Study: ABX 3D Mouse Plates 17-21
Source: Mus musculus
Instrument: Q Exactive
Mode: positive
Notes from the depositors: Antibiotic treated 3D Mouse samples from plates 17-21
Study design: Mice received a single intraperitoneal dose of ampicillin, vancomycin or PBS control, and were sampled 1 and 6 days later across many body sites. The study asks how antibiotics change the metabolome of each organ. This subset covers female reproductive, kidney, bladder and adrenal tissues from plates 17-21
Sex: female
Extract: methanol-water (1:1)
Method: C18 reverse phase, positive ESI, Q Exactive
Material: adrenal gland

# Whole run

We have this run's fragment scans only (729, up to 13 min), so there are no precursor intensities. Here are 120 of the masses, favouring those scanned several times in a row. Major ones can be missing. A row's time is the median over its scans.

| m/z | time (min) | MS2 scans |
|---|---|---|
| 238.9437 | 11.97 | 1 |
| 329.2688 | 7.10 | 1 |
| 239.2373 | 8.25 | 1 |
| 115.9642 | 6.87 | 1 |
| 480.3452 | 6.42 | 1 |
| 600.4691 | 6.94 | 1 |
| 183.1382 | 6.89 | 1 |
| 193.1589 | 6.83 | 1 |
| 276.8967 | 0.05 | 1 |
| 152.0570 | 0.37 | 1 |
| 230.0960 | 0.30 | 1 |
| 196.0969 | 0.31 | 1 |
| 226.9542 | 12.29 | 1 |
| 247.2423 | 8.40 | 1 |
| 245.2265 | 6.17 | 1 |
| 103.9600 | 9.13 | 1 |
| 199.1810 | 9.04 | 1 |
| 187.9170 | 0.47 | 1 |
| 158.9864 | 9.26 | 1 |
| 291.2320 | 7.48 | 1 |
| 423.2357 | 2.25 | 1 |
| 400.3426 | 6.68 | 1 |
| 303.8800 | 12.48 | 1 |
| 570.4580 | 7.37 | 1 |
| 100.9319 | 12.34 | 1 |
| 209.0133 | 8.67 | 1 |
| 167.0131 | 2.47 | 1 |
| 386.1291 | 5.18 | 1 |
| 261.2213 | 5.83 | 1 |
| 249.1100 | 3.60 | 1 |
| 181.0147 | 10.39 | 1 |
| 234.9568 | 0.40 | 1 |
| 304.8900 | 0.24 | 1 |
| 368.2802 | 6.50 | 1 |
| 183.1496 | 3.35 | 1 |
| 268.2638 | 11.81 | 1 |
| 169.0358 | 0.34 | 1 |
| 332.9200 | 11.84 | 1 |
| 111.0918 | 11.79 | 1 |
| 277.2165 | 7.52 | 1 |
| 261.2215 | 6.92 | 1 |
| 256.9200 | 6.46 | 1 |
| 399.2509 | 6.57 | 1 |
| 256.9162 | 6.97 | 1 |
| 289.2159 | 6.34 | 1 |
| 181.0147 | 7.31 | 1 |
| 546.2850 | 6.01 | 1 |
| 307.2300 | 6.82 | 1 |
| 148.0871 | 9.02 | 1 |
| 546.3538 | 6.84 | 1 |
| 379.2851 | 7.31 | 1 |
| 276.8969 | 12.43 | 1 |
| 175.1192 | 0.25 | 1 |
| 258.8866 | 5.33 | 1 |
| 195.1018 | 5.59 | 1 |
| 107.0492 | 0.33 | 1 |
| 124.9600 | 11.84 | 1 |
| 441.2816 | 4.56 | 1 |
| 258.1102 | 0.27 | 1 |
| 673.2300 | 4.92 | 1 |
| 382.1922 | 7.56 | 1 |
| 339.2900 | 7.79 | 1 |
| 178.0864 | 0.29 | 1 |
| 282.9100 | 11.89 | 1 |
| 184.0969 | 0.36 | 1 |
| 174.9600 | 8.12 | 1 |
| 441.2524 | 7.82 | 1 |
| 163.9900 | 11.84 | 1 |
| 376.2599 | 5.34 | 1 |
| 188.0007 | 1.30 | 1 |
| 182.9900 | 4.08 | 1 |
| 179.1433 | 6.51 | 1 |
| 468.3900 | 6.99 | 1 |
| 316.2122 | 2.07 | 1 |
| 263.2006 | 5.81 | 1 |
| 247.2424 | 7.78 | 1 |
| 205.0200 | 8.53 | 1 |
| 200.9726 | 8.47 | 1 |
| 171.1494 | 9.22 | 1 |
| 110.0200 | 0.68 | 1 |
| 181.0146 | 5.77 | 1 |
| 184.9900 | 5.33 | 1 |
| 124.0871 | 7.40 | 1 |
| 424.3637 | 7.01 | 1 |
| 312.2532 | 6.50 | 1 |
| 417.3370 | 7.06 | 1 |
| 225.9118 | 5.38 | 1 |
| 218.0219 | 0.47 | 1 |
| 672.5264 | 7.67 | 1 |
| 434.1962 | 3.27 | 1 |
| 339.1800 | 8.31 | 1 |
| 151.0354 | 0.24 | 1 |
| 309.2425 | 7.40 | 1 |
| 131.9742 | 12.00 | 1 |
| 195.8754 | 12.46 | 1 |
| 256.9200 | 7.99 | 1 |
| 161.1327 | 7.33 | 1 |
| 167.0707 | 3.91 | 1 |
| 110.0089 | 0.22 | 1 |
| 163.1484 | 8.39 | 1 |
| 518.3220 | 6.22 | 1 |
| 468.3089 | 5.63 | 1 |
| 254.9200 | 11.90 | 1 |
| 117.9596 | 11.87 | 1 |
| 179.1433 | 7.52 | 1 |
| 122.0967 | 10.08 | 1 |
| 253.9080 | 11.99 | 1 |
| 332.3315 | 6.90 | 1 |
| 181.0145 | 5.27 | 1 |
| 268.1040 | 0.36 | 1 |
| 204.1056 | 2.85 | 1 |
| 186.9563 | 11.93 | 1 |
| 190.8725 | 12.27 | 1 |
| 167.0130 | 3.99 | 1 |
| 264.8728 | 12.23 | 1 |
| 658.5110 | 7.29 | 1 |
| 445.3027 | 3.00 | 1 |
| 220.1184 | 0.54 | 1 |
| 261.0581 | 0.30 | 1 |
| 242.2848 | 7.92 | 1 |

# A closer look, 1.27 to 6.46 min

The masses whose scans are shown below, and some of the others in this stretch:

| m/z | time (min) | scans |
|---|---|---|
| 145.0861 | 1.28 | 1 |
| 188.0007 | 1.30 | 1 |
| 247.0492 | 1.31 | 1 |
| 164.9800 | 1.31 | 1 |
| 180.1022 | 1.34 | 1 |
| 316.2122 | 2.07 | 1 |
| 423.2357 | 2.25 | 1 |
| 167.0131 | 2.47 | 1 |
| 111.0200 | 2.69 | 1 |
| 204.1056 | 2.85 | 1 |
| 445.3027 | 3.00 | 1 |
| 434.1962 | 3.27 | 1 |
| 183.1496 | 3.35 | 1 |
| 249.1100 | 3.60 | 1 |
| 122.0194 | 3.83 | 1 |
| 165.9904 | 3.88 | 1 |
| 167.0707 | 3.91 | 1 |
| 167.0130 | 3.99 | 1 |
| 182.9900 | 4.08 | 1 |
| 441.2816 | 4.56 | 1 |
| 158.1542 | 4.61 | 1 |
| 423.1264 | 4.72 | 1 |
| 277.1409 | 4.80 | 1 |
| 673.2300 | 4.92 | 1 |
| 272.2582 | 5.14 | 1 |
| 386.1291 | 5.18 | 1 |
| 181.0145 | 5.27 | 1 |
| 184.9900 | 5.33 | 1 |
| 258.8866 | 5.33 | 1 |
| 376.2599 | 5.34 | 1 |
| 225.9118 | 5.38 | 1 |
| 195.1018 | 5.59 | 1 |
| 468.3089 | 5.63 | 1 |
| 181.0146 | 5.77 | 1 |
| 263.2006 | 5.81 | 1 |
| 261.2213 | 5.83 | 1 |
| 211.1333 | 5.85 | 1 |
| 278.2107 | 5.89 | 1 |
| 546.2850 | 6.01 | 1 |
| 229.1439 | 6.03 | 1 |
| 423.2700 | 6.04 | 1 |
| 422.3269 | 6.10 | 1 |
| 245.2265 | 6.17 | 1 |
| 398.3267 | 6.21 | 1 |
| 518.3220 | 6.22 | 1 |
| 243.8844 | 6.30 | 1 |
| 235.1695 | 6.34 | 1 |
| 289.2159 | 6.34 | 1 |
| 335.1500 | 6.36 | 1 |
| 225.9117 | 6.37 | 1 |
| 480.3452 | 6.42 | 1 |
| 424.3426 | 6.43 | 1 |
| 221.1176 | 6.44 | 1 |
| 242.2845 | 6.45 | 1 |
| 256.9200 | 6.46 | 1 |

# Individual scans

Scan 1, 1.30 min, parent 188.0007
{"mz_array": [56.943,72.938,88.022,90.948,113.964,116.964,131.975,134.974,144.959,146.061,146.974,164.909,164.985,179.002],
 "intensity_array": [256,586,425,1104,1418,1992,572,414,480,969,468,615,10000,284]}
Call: Reads as inorganic or metal-containing ion. Estimated probability 0.80.

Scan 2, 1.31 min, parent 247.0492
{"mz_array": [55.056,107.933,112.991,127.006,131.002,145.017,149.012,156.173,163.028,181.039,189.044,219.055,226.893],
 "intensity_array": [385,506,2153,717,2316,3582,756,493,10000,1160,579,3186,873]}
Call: Reads as metal adduct ion. Estimated probability 0.93.

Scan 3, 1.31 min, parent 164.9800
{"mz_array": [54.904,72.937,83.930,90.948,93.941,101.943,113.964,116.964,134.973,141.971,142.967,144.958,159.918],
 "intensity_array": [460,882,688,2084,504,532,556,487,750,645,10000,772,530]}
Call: Reads as inorganic or metal-containing ion. Estimated probability 0.80.

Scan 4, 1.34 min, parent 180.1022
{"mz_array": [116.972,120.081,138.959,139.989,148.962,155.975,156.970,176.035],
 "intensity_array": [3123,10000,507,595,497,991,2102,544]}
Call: [M+H]+ of C10H13NO2; best candidate, uncertain: Methyl l-phenylalaninate, COC(=O)C(N)Cc1ccccc1. Estimated probability 0.58.
Possible structures for C10H13NO2 [M+H]+ (probability): Methyl l-phenylalaninate, COC(=O)C(N)Cc1ccccc1, p=0.58; none of these, p=0.42
Peak assignments: m/z 120.081 C8H10N+

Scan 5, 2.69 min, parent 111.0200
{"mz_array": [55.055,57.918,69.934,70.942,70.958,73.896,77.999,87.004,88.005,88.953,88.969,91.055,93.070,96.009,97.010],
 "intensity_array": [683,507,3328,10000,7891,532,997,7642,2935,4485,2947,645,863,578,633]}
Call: Reads as inorganic or metal-containing ion. Estimated probability 0.80.

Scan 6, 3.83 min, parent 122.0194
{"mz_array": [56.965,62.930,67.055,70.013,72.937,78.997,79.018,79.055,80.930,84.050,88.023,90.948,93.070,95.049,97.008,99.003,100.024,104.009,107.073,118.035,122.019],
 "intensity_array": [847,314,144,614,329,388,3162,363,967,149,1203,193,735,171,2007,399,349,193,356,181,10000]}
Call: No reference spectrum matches. No confident formula.

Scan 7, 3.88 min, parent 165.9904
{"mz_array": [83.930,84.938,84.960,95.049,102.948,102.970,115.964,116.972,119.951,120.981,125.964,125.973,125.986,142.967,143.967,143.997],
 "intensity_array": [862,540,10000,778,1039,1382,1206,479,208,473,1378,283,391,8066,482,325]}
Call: Reads as inorganic or metal-containing ion. Estimated probability 0.80.

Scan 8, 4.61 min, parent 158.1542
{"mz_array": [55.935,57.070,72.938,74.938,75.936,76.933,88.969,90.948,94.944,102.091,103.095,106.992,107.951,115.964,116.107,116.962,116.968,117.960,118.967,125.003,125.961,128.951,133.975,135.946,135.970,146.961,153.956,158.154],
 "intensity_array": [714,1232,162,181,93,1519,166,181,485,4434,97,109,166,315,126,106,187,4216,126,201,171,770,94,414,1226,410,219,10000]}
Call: Likely formula C9H19NO ([M+H]+, ion C9H20NO+).

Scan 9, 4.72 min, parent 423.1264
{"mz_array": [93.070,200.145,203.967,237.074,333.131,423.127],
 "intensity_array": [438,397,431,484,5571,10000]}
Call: Likely formula C18H24O10 ([M+Na]+, ion C18H24NaO10+). Estimated probability 0.78.
Possible structures for C18H24O10 [M+Na]+ (probability): CC(=O)OC(CC(C)OC(=O)C(=O)O)CC(CC1CC=CC(=O)O1)OC(C)=O (in silico), p=0.09; CC(=O)OC(C)CC(CC(CC1CC=CC(=O)O1)OC(C)=O)OC(=O)C(=O)O (in silico), p=0.04; none of these, p=0.87
Peak assignments: m/z 423.127 C18H24NaO10+ (precursor); m/z 333.131 C16H22NaO6+; m/z 237.074 C10H14NaO5+; m/z 93.070 C7H9+

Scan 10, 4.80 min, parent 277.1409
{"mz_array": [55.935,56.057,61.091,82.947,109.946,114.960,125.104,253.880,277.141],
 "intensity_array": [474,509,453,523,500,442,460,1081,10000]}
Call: Ion formula C14H22NaO4+; adduct and structure open. Another ion of the same compound would help confirm this.

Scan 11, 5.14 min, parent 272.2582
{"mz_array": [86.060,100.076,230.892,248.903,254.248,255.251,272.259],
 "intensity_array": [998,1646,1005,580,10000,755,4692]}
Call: Likely formula C16H33NO2 ([M+H]+, ion C16H34NO2+). Estimated probability 0.80.
Possible structures for C16H33NO2 [M+H]+ (probability): CCCCCCCCCCCCN1CCOC(O)C1 (in silico), p=0.11; none of these, p=0.89
Peak assignments: m/z 272.259 C16H34NO2+ (precursor); m/z 254.248 C16H32NO+; m/z 100.076 C5H10NO+; m/z 86.060 C4H8NO+

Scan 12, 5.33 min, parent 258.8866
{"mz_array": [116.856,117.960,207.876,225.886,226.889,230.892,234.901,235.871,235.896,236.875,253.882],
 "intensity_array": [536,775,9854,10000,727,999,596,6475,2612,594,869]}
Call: Reads as iron adduct ion (Fe2C4H5NO5+). Estimated probability 0.76.

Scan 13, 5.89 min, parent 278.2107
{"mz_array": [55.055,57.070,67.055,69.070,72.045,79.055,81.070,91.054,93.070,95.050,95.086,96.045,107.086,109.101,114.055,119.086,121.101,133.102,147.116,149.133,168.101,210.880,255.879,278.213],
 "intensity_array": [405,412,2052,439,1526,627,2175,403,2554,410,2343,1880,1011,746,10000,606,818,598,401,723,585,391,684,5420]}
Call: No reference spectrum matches. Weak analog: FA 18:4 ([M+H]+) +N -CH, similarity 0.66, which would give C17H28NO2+. No confident formula. Small ions: 149.133 C11H17+, 133.102 C10H13+, 121.101 C9H13+, 119.086 C9H11+, 114.055 C5H8NO2+, 109.101 C8H13+, 107.086 C8H11+, 96.045 C5H6NO+, 95.086 C7H11+, 93.070 C7H9+, 81.070 C6H9+, 79.055 C6H7+, 72.045 C3H6NO+, 67.055 C5H7+.

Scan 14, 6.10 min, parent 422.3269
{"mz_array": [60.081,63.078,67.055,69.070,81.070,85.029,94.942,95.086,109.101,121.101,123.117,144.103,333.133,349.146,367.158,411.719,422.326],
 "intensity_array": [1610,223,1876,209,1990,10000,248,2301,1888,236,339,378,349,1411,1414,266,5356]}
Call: Ion formula C25H44NO4+; adduct and structure open. Estimated probability 1.00. Class: Fatty Acyls.
Peak assignments: m/z 422.326 C25H44NO4+ (precursor); m/z 109.101 C8H13+; m/z 95.086 C7H11+; m/z 85.029 C4H5O2+; m/z 81.070 C6H9+; m/z 67.055 C5H7+; m/z 60.081 C3H10N+

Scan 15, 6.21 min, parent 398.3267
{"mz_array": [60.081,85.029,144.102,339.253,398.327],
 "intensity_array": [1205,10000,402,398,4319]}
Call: [M+H]+ of CAR 16:1, C23H43NO4 (rule-based lipid annotation).
Peak assignments: m/z 398.327 C23H44NO4+ (precursor); m/z 144.102 C7H14NO2+; m/z 85.029 C4H5O2+; m/z 60.081 C3H10N+

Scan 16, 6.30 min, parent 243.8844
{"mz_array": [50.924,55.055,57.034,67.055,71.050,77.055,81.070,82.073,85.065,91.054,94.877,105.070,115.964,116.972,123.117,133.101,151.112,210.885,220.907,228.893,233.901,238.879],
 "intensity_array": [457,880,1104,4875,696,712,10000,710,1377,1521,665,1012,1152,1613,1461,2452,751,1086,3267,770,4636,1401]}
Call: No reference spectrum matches. No confident formula.

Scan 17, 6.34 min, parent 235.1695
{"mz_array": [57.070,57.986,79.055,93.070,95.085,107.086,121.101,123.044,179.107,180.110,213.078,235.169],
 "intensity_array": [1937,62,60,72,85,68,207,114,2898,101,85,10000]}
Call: Ion formula C15H23O2+; adduct and structure open. Estimated probability 1.00.
Peak assignments: m/z 235.169 C15H23O2+ (precursor); m/z 179.107 C11H15O2+; m/z 121.101 C9H13+; m/z 57.070 C4H9+

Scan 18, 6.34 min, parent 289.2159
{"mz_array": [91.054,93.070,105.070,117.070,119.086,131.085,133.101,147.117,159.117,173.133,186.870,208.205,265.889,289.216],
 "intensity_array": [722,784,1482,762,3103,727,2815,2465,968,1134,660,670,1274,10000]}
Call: Ion formula C19H29O2+; adduct and structure open. Estimated probability 0.93.
Peak assignments: m/z 289.216 C19H29O2+ (precursor); m/z 173.133 C13H17+; m/z 159.117 C12H15+; m/z 147.117 C11H15+; m/z 133.101 C10H13+; m/z 131.085 C10H11+; m/z 119.086 C9H11+; m/z 117.070 C9H9+; m/z 105.070 C8H9+; m/z 93.070 C7H9+; m/z 91.054 C7H7+

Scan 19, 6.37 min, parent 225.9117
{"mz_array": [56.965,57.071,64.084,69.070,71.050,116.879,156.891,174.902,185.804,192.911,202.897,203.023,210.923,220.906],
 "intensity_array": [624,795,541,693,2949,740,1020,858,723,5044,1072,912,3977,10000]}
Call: Reads as inorganic or metal-containing ion. Estimated probability 0.80.

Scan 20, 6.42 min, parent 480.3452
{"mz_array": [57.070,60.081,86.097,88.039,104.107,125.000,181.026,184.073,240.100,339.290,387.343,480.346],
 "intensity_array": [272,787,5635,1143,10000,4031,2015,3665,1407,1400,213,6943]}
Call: Likely formula C24H50NO6P ([M+H]+, ion C24H51NO6P+). Estimated probability 0.96.
Peak assignments: m/z 480.346 C24H51NO6P+ (precursor); m/z 339.290 C21H39O3+; m/z 240.100 C8H19NO5P+; m/z 184.073 C5H15NO4P+; m/z 181.026 C5H10O5P+; m/z 125.000 C2H6O4P+; m/z 104.107 C5H14NO+; m/z 88.039 C3H6NO2+; m/z 86.097 C5H12N+; m/z 60.081 C3H10N+

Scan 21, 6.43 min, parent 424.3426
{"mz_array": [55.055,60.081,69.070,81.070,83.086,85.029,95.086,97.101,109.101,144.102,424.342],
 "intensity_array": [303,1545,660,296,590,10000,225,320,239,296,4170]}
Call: Ion formula C25H46NO4+; adduct and structure open. Estimated probability 1.00. Class: Fatty Acyls.
Peak assignments: m/z 424.342 C25H46NO4+ (precursor); m/z 85.029 C4H5O2+; m/z 83.086 C6H11+; m/z 69.070 C5H9+; m/z 60.081 C3H10N+

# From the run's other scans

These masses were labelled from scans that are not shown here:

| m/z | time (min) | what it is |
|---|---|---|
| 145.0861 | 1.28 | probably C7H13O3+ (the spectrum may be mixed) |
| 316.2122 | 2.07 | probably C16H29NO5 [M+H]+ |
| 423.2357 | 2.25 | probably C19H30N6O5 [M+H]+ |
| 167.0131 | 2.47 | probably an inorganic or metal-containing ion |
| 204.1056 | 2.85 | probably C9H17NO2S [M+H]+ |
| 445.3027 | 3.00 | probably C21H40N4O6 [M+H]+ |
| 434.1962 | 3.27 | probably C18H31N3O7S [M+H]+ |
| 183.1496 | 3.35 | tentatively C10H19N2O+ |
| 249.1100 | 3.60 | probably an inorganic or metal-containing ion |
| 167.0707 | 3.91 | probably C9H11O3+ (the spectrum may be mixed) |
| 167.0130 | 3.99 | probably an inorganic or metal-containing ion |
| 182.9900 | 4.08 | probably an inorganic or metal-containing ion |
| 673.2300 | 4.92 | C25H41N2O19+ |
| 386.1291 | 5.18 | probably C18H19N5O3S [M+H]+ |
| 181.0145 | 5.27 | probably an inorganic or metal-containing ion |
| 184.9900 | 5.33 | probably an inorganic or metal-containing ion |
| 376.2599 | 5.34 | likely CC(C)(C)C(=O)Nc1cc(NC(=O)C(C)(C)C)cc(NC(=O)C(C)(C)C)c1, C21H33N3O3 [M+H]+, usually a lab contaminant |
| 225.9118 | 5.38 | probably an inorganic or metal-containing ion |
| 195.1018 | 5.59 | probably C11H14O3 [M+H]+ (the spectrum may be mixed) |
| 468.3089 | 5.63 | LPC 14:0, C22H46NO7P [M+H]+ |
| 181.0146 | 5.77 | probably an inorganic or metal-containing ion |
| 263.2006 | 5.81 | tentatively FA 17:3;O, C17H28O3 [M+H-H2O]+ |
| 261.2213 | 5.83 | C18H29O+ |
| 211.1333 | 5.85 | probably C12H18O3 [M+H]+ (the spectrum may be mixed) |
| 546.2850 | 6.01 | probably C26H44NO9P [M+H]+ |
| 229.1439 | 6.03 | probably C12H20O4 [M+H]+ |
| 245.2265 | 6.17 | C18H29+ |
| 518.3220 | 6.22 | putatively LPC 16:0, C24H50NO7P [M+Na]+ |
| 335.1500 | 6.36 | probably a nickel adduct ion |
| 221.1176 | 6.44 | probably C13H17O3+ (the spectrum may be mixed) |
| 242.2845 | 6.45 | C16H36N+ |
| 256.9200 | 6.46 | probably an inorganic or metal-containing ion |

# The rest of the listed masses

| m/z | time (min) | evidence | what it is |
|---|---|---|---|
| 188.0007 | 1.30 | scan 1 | probably an inorganic or metal-containing ion |
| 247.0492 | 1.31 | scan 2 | probably a metal adduct ion |
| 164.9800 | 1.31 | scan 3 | probably an inorganic or metal-containing ion |
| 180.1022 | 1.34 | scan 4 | tentatively Methyl l-phenylalaninate, C10H13NO2 [M+H]+ |
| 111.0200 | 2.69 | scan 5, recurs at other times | probably an inorganic or metal-containing ion (perhaps background, or a peak's tail) |
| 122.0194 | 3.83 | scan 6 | unlabelled |
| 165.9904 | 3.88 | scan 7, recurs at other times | probably an inorganic or metal-containing ion (perhaps background, or a peak's tail) |
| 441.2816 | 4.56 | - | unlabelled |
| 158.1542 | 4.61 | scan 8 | probably C9H19NO [M+H]+ |
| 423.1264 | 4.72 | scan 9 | probably C18H24O10 [M+Na]+ |
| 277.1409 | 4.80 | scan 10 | probably C14H22NaO4+ |
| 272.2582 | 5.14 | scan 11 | probably C16H33NO2 [M+H]+ |
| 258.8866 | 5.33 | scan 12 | probably an iron adduct ion |
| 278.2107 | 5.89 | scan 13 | unlabelled |
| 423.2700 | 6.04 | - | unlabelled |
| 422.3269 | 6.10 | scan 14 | C25H44NO4+ |
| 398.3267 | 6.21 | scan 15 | CAR 16:1, C23H43NO4 [M+H]+ |
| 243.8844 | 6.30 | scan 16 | unlabelled |
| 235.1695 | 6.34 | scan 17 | C15H23O2+ |
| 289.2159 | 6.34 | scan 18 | C19H29O2+ |
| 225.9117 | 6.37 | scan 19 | probably an inorganic or metal-containing ion |
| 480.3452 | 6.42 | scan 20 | probably C24H50NO6P [M+H]+ |
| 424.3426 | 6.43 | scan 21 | C25H46NO4+ |